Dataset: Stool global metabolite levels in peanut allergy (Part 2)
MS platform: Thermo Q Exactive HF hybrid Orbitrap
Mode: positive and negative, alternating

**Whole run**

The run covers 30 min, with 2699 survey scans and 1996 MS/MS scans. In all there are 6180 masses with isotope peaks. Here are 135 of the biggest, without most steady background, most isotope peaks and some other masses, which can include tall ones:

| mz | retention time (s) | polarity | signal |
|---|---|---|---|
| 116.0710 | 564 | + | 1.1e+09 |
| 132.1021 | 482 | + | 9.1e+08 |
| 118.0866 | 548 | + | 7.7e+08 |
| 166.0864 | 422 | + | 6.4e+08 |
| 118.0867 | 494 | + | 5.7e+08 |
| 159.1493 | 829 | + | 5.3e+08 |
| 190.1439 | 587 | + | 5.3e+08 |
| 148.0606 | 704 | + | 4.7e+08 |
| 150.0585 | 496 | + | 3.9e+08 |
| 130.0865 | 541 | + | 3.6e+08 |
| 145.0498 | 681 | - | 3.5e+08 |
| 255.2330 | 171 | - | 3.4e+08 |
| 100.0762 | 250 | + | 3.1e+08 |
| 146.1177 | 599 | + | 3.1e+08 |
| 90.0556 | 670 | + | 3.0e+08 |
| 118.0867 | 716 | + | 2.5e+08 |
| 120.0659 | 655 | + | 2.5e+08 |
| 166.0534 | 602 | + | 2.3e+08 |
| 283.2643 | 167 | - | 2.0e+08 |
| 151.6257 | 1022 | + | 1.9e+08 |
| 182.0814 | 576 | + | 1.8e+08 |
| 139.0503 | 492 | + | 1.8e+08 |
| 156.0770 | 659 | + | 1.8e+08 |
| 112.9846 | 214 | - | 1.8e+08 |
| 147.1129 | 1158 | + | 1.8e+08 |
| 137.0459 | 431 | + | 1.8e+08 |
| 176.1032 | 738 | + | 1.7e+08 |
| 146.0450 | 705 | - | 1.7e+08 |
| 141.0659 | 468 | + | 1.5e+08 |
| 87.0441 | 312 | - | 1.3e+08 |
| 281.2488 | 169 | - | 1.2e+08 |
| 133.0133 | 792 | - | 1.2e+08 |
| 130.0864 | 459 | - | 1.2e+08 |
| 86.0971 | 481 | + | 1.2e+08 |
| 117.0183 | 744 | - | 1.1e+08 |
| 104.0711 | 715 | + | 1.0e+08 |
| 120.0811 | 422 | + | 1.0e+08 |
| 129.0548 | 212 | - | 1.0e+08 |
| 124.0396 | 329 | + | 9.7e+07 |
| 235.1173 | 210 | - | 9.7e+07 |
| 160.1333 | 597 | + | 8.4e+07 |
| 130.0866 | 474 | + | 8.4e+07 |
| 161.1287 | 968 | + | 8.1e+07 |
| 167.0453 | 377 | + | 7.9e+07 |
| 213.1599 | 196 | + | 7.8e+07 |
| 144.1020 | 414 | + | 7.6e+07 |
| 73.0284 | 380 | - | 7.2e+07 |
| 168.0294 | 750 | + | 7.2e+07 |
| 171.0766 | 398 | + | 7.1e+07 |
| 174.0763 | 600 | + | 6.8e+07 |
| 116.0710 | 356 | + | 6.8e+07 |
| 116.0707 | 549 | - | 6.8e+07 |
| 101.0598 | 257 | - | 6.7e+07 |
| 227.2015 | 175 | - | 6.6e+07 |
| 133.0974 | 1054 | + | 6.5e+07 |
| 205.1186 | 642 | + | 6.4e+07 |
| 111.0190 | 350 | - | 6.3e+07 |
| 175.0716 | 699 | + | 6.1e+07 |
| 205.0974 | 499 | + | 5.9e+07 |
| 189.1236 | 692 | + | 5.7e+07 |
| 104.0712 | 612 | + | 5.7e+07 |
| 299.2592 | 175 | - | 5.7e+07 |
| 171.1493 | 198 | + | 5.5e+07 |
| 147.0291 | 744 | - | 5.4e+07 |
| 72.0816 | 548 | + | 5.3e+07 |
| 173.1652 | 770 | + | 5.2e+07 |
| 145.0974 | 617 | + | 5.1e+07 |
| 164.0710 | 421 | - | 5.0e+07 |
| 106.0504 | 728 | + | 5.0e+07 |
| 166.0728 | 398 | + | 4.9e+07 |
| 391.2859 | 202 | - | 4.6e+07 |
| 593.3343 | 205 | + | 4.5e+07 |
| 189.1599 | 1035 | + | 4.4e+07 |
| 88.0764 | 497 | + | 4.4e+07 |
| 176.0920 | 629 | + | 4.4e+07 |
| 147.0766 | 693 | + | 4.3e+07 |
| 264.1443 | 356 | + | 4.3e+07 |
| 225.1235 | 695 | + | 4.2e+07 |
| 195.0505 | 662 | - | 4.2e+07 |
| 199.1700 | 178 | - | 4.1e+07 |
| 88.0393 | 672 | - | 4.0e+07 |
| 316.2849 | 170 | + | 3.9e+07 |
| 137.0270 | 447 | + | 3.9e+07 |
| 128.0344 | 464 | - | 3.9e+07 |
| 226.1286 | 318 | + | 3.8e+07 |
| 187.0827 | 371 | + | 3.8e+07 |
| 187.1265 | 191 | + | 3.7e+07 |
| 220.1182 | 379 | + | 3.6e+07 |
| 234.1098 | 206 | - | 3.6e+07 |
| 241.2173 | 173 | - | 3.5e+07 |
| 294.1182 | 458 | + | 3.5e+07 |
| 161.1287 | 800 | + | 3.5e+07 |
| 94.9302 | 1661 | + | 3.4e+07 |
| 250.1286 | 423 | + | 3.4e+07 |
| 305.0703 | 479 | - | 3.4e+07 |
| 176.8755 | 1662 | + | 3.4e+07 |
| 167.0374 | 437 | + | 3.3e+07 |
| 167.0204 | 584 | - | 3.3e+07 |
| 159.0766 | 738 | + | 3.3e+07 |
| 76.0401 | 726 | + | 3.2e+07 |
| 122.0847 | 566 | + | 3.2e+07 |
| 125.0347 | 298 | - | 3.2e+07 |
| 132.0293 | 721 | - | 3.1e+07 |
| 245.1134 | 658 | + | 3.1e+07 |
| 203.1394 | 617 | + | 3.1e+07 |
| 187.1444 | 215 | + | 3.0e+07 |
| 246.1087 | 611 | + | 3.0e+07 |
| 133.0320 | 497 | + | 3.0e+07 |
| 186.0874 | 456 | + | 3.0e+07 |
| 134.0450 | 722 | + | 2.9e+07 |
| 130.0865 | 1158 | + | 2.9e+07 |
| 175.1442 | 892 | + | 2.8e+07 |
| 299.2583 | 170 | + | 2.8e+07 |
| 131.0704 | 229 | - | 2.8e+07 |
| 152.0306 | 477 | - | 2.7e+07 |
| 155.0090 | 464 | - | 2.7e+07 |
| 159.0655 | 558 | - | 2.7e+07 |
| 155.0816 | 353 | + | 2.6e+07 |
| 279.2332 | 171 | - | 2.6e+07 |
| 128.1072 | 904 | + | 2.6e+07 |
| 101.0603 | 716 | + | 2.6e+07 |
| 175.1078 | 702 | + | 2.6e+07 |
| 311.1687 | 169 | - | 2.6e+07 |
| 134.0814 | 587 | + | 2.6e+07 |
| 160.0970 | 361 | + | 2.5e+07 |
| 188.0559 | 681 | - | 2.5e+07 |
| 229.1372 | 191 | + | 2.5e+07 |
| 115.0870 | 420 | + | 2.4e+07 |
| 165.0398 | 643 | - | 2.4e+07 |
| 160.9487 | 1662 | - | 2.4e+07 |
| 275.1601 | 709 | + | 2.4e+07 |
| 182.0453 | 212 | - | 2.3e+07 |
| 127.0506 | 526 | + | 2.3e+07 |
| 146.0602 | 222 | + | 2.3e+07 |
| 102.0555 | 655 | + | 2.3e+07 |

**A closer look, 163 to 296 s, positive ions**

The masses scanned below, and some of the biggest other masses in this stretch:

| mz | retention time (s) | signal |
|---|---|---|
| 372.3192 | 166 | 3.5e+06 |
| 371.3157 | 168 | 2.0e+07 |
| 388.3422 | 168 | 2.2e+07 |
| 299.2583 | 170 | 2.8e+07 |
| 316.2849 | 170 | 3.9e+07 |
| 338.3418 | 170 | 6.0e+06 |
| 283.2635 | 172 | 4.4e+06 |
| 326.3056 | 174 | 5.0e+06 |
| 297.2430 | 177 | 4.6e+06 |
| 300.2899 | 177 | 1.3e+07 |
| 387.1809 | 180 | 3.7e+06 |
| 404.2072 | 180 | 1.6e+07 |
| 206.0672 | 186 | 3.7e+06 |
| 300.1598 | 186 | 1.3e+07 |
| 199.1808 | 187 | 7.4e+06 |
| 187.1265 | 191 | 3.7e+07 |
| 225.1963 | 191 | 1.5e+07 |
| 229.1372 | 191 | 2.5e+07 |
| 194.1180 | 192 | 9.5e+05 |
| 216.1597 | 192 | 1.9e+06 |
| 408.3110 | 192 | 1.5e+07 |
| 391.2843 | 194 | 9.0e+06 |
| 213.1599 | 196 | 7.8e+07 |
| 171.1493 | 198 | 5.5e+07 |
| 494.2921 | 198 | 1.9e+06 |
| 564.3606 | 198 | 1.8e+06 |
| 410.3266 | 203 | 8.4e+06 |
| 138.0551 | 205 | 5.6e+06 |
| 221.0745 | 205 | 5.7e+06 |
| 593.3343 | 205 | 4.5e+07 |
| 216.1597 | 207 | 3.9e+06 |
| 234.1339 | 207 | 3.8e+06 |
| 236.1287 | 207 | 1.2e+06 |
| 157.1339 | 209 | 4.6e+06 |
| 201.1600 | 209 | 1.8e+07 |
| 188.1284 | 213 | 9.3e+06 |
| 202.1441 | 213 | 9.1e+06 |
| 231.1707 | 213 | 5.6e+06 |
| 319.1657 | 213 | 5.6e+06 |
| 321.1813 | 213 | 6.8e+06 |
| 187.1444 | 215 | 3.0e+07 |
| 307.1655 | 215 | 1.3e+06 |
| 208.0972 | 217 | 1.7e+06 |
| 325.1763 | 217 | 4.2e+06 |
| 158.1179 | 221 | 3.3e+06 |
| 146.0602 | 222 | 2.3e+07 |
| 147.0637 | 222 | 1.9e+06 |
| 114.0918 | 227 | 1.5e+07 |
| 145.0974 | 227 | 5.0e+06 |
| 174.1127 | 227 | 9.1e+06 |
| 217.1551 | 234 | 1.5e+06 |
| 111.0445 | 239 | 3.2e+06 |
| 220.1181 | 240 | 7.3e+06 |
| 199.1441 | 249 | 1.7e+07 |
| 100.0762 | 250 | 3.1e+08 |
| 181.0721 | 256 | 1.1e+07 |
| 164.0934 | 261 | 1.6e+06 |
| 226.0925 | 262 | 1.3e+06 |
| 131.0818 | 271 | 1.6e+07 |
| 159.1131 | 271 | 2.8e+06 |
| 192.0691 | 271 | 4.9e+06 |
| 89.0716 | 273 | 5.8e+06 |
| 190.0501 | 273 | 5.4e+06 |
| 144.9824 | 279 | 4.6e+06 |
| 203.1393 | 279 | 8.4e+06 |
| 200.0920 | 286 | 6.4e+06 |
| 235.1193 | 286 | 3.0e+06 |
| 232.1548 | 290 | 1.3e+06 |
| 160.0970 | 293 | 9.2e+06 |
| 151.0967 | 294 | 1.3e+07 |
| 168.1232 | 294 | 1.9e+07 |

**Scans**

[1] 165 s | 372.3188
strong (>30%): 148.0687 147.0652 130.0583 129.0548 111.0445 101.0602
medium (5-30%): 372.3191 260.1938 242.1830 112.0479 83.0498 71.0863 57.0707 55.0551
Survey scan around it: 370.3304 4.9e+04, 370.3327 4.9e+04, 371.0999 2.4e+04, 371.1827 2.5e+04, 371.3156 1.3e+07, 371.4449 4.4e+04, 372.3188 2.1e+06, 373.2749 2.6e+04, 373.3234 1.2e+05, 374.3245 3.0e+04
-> Likely Di(2-ethylhexyl) adipate, CCCCC(CC)COC(=O)CCCCC(=O)OCC(CC)CCCC (C22H42O4, [M+H]+). Class: Fatty Acyls. The selected precursor is its M+1 isotope peak.

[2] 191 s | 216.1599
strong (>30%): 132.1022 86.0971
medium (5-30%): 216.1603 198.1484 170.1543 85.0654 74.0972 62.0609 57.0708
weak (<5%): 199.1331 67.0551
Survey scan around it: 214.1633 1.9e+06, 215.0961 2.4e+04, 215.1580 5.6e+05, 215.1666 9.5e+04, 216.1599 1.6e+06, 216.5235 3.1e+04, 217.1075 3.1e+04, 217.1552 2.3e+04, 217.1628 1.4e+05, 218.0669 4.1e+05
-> Likely formula C11H21NO3 ([M+H]+, ion C11H22NO3+). Class: Carboxylic acids and derivatives.
Possible structures for C11H21NO3 [M+H]+ (probability):
  4-methyl-2-(3-methylbutanoylamino)pentanoic acid, CC(C)CC(=O)NC(CC(C)C)C(=O)O (in silico), p=0.05
  4-methyl-2-(2-methylbutanoylamino)pentanoic acid, CCC(C)C(=O)NC(CC(C)C)C(=O)O, p=0.05
  something else, p=0.90

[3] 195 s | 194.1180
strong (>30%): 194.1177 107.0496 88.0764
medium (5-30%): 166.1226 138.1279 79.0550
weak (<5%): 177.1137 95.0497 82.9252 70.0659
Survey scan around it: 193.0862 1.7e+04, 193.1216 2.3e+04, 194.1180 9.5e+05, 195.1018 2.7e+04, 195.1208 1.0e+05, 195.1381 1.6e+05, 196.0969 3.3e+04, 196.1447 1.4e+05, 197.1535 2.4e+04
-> Assigned product ions: 107.0496 C7H7O+, 88.0764 C4H10NO+, 79.0550 C6H7+. Likely formula C11H15NO2 ([M+H]+, ion C11H16NO2+).
Possible structures for C11H15NO2 [M+H]+ (probability):
  2-(morpholin-4-ylmethyl)phenol, Oc1ccccc1CN1CCOCC1, p=0.14
  something else, p=0.86

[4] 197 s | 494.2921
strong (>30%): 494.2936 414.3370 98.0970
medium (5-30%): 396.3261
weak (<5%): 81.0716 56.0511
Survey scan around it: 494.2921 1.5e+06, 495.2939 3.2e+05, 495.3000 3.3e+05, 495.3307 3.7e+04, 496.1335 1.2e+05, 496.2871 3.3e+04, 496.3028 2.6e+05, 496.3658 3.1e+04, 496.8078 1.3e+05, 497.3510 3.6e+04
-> Likely formula C27H43NO5S ([M+H]+, ion C27H44NO5S+).
Possible structures for C27H43NO5S [M+H]+ (probability):
  CC1CCC2C(C)C3CCC4C(CC5C4CC(=O)C4CC(OS(=O)(=O)O)CCC45C)C3CN2C1 (in silico), p=0.10
  CC1CCC2C(C)C3CCC4C(CC5C4CC(OS(=O)(=O)O)C4CC(=O)CCC45C)C3CN2C1 (in silico), p=0.03
  something else, p=0.87

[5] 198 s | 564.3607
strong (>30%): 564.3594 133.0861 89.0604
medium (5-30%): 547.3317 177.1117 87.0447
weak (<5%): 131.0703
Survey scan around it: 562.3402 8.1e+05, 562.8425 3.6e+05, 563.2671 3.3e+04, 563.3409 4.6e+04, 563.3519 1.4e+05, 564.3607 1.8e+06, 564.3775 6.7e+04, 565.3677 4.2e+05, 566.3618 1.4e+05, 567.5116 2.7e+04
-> Neutral formula C24H50O13 ([M+NH4]+); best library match dodecaethylene glycol, SMILES OCCOCCOCCOCCOCCOCCOCCOCCOCCOCCOCCOCCO. Compound class: Organic oxygen compounds > Organooxygen compounds.

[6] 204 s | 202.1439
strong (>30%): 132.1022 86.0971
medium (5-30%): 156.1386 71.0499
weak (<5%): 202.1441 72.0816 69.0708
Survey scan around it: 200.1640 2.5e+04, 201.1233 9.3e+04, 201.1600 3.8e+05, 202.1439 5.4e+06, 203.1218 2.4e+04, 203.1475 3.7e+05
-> Fragment formulas: 156.1386 C9H18NO+, 132.1022 C6H14NO2+, 86.0971 C5H12N+, 71.0499 C4H7O+, 69.0708 C5H9+. Likely formula C10H19NO3 ([M+H]+, ion C10H20NO3+). Class: Carboxylic acids and derivatives.

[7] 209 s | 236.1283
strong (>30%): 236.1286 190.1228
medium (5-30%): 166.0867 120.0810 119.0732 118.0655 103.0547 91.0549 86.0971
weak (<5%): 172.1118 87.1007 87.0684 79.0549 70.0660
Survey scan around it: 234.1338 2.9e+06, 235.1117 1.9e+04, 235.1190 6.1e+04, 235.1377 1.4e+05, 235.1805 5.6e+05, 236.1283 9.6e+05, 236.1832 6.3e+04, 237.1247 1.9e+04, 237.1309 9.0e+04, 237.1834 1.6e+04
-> Fragment formulas: 190.1228 C12H16NO+, 120.0810 C8H10N+, 118.0655 C8H8N+, 103.0547 C8H7+, 91.0549 C7H7+, 86.0971 C5H12N+. Likely formula C13H17NO3 ([M+H]+, ion C13H18NO3+). Class: Carboxylic acids and derivatives.
Possible structures for C13H17NO3 [M+H]+ (probability):
  CC(=O)C(C)NC(Cc1ccccc1)C(=O)O (in silico), p=0.19
  something else, p=0.81

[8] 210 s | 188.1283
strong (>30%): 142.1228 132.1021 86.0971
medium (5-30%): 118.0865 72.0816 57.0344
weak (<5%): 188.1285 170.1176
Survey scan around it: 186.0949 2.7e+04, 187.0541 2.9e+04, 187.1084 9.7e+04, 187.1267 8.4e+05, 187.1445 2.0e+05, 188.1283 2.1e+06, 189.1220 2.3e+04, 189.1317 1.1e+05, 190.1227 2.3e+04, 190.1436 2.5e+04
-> Fragments: 142.1228 C8H16NO+, 132.1021 C6H14NO2+, 86.0971 C5H12N+. Likely formula C9H17NO3 ([M+H]+, ion C9H18NO3+). Class: Carboxylic acids and derivatives.

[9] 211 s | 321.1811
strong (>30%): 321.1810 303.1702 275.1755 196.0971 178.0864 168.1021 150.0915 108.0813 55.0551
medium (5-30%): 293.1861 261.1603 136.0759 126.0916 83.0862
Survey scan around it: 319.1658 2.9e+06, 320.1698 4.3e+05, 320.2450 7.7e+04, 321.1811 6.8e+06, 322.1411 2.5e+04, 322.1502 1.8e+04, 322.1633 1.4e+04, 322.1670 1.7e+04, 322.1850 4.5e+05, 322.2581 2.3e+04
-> Likely formula C17H24N2O4 ([M+H]+, ion C17H25N2O4+).

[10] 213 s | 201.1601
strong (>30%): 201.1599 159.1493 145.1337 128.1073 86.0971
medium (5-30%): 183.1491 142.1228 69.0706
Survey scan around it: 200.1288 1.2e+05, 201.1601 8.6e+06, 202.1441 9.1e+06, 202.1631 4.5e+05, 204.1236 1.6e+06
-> C10H20N2O2, [M+H]+, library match (level 2). SMILES N(CCCCCNC(=O)CC)C(C)=O

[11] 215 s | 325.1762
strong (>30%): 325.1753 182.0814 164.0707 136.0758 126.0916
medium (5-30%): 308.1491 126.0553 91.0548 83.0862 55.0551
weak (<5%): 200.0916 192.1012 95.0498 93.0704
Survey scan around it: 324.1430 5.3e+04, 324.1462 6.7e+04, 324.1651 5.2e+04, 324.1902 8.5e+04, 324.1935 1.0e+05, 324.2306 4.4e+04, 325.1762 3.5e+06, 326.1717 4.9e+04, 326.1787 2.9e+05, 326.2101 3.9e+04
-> Ion formula probably C16H25N2O5+. This ion alone may not settle the call.

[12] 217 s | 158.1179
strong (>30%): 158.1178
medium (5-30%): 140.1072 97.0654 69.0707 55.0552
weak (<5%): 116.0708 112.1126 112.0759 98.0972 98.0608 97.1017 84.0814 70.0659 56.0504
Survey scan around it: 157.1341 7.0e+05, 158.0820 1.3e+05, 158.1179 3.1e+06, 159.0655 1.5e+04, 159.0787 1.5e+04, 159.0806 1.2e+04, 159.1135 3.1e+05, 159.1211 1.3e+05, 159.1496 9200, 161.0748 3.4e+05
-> Ion formula C8H16NO2+; adduct and structure open.

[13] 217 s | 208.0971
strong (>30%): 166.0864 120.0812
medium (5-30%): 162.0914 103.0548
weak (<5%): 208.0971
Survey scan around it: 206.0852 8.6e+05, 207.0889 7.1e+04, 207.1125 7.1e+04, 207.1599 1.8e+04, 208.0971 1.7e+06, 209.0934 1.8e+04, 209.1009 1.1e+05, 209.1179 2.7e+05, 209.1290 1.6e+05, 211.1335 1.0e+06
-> C11H13NO3, seen as [M+H]+. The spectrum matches N-acetylphenylalanine, N(C(C)=O)C(Cc1ccccc1)C(=O)O (MSI level 2). Belongs to Organic acids and derivatives > Carboxylic acids and derivatives.

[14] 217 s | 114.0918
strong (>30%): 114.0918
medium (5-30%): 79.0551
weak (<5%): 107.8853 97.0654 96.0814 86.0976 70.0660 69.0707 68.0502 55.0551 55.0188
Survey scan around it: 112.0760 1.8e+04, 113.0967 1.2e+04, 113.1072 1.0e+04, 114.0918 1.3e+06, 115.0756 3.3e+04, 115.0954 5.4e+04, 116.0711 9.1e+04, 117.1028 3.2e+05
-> Ion formula C6H12NO+; adduct and structure open.

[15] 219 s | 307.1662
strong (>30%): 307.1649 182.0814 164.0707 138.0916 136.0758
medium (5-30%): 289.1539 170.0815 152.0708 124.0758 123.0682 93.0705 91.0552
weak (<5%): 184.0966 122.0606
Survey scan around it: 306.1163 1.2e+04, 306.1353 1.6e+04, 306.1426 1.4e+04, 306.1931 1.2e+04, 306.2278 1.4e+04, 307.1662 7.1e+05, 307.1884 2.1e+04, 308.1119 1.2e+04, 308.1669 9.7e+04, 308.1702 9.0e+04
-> Peaks explained: 164.0707 C9H10NO2+, 136.0758 C8H10NO+. Ion formula probably C16H23N2O4+.

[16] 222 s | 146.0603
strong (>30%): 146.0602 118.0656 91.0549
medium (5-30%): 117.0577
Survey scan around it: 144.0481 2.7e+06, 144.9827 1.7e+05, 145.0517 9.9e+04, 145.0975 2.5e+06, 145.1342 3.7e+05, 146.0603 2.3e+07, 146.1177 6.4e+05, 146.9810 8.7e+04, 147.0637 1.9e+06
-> Ion formula C9H8NO+; adduct and structure open.

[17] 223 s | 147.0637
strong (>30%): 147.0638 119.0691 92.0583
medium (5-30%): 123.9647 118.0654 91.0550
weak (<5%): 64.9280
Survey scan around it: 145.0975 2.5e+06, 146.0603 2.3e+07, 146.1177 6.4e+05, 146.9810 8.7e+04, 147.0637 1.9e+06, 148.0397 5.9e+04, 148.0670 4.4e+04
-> Ion formula C9H8NO+; adduct and structure open. The selected precursor is its M+1 isotope peak.

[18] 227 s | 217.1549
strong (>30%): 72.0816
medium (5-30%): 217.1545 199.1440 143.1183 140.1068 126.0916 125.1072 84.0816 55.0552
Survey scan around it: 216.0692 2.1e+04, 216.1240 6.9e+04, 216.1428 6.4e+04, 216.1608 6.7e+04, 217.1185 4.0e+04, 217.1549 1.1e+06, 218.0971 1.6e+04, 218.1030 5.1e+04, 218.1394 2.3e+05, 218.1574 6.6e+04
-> Fragment formulas: 199.1440 C10H19N2O2+, 140.1068 C8H14NO+, 126.0916 C7H12NO+, 84.0816 C5H10N+, 72.0816 C4H10N+, 55.0552 C4H7+. Likely formula C10H20N2O3 ([M+H]+, ion C10H21N2O3+). Class: Carboxylic acids and derivatives.
Possible structures for C10H20N2O3 [M+H]+ (probability):
  Valylvaline, CC(C)C(N)C(=O)NC(C(=O)O)C(C)C, p=0.10
  something else, p=0.90

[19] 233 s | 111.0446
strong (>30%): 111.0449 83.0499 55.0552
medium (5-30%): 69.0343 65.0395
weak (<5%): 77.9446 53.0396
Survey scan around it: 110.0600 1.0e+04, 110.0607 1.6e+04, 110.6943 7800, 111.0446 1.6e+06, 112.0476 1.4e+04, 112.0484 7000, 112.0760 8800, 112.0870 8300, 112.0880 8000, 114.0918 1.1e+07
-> Likely formula C6H6O2 ([M+H]+, ion C6H7O2+).
Possible structures for C6H6O2 [M+H]+ (probability):
  2-Furanacetaldehyde, O=CCc1ccco1, p=0.39
  Hydroquinone, Oc1ccc(O)cc1, p=0.05
  Resorcinol, Oc1cccc(O)c1, p=0.04
  2-(furan-3-yl)acetaldehyde, O=CCc1ccoc1, p=0.03
  something else, p=0.49

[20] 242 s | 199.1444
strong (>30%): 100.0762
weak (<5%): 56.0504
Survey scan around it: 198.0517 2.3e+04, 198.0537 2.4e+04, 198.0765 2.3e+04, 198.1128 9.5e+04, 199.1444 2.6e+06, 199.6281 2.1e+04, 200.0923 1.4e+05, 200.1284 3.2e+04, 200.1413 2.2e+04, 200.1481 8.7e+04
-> Ion formula C10H19N2O2+; adduct and structure open.

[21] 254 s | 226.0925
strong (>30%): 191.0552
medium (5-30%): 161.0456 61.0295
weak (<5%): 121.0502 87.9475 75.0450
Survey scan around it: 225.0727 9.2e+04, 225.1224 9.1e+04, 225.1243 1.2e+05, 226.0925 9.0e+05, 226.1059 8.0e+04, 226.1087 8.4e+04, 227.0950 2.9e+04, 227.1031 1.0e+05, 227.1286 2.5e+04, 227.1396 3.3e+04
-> Mass differences fit H2O + NH3 to 191.0552. Small ions: 61.0295 C2H5O2+.

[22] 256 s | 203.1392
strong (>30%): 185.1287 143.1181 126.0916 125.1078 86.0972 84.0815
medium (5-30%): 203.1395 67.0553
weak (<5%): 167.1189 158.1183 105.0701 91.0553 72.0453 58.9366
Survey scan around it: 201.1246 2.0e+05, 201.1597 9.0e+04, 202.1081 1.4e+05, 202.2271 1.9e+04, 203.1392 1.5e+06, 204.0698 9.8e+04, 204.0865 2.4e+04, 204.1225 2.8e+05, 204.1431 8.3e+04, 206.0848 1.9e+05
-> Ion formula C9H19N2O3+; adduct and structure open.

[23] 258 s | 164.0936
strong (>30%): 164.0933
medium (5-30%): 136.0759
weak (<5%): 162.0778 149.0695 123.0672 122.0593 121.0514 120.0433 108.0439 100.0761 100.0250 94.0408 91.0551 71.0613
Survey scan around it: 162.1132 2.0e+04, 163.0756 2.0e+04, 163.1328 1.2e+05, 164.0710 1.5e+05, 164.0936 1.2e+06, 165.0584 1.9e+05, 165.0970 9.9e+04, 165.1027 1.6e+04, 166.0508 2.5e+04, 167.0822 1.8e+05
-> [M+H]+ of C7H9N5; best candidate, uncertain: 6-dimethylaminopurine, CN(C)c1ncnc2nc[nH]c12.

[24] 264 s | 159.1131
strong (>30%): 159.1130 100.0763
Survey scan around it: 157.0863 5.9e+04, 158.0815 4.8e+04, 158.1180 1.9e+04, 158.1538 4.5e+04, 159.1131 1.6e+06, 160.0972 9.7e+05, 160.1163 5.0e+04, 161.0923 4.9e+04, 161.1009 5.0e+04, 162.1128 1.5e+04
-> Likely formula C7H14N2O2 ([M+H]+, ion C7H15N2O2+).
Possible structures for C7H14N2O2 [M+H]+ (probability):
  3-morpholin-4-ylpropanamide, NC(=O)CCN1CCOCC1, p=0.18
  N-methyl-2-morpholin-4-ylacetamide, CNC(=O)CN1CCOCC1, p=0.09
  something else, p=0.73

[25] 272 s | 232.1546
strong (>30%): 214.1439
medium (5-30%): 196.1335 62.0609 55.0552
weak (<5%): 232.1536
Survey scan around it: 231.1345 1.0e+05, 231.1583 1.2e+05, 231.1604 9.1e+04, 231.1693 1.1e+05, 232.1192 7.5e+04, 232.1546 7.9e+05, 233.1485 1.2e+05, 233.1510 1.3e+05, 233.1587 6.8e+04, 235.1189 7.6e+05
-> Ion formula C11H22NO4+; adduct and structure open.

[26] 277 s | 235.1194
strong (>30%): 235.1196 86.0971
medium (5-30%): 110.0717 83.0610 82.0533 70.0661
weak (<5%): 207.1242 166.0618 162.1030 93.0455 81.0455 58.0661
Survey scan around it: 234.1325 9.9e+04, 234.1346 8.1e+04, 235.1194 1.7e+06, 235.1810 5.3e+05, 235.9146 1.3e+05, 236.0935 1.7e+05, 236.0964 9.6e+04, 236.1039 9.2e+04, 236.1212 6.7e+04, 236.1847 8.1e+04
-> Ion formula C11H15N4O2+; adduct and structure open. Class: Carboxylic acids and derivatives.

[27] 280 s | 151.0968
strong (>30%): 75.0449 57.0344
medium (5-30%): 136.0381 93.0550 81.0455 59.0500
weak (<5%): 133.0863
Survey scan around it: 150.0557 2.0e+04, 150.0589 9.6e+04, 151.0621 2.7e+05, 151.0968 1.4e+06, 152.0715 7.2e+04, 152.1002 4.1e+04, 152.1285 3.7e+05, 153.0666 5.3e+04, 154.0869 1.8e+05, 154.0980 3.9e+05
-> Likely formula C6H14O4 ([M+H]+, ion C6H15O4+).

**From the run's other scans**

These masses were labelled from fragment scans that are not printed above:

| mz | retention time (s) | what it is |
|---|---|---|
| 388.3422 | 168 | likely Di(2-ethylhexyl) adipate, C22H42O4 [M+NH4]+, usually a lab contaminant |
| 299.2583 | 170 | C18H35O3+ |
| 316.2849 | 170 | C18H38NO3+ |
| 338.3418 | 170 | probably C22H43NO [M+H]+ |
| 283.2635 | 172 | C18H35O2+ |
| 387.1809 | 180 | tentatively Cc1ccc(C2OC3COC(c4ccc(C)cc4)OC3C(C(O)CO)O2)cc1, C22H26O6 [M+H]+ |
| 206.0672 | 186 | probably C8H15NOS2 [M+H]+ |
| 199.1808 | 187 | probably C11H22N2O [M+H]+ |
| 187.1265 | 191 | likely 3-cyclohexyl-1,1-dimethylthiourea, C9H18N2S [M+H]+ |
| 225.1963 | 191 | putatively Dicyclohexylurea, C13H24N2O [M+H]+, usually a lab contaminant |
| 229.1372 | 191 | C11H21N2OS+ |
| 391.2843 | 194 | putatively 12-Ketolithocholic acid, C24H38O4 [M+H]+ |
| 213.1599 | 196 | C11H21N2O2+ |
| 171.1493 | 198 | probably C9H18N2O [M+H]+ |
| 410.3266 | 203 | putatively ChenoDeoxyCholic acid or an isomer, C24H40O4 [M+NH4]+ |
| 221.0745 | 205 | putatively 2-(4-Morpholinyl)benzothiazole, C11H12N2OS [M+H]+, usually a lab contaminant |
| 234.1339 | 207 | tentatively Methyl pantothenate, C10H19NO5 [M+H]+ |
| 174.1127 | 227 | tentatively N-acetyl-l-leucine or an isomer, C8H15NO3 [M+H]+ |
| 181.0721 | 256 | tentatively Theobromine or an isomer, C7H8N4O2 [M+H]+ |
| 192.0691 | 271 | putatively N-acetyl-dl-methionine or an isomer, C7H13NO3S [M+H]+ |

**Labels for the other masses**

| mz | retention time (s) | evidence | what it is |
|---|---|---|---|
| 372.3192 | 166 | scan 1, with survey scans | probably an isotope peak of 371.3157 |
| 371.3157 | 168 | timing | probably [M+H]+ of the molecule that gives 388.3422 (likely Di(2-ethylhexyl) adipate), usually a lab contaminant |
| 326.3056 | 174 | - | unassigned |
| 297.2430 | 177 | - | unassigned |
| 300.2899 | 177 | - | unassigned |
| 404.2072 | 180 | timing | probably [M+NH4]+ of the molecule that gives 387.1809 (C22H26O6) |
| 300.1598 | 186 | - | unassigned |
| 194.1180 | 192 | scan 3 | probably C11H15NO2 [M+H]+ |
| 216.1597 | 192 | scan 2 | probably C11H21NO3 [M+H]+ |
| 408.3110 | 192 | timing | probably [M+NH4]+ of the molecule that gives 391.2843 (putatively 12-Ketolithocholic acid) |
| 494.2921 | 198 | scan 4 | probably C27H43NO5S [M+H]+ |
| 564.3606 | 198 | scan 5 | putatively dodecaethylene glycol, C24H50O13 [M+NH4]+, usually a lab contaminant |
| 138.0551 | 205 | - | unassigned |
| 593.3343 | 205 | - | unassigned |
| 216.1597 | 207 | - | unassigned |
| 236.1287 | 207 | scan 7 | probably C13H17NO3 [M+H]+ |
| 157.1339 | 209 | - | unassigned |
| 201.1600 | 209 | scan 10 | putatively CCC(=O)NCCCCCNC(C)=O, C10H20N2O2 [M+H]+ |
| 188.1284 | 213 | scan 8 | probably C9H17NO3 [M+H]+ |
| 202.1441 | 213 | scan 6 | probably C10H19NO3 [M+H]+ |
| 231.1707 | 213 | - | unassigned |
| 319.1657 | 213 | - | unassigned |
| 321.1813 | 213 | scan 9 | probably C17H24N2O4 [M+H]+ |
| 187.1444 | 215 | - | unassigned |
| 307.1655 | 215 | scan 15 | tentatively C16H23N2O4+ |
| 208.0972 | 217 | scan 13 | putatively N-acetylphenylalanine, C11H13NO3 [M+H]+ |
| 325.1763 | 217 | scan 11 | tentatively C16H25N2O5+ |
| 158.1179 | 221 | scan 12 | C8H16NO2+ |
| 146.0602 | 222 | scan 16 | C9H8NO+ |
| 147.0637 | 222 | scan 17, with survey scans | probably an isotope peak of 146.0602 |
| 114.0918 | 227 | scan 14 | C6H12NO+ |
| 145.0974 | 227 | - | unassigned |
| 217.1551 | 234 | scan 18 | probably C10H20N2O3 [M+H]+ |
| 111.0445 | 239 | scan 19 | probably C6H6O2 [M+H]+ |
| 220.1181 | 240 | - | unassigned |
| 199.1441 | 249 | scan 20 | C10H19N2O2+ |
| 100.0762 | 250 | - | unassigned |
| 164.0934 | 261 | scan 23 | tentatively 6-dimethylaminopurine, C7H9N5 [M+H]+ |
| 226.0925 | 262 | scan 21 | unassigned |
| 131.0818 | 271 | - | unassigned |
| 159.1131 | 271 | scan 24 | probably C7H14N2O2 [M+H]+ |
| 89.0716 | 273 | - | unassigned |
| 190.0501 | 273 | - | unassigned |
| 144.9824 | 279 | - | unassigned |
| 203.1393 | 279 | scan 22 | C9H19N2O3+ |
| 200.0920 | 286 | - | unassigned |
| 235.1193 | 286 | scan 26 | C11H15N4O2+ |
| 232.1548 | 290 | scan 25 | C11H22NO4+ |
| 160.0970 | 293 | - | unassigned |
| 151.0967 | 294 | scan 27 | probably C6H14O4 [M+H]+ |
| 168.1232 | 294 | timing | probably [M+NH4]+ of the molecule that gives 151.0967 (C6H14O4) |

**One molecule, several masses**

- At 168 s, 2 masses probably come from one molecule, likely Di(2-ethylhexyl) adipate (C22H42O4), usually a lab contaminant: 388.3422 [M+NH4]+ and 371.3157 [M+H]+.
- At 180 s, 2 masses probably come from one molecule, tentatively Cc1ccc(C2OC3COC(c4ccc(C)cc4)OC3C(C(O)CO)O2)cc1 (C22H26O6): 387.1809 [M+H]+ and 404.2072 [M+NH4]+.
- At 194 s, 2 masses probably come from one molecule, putatively 12-Ketolithocholic acid (C24H38O4): 391.2843 [M+H]+ and 408.3110 [M+NH4]+.
- At 294 s, 2 masses probably come from one molecule, C6H14O4: 151.0967 [M+H]+ and 168.1232 [M+NH4]+.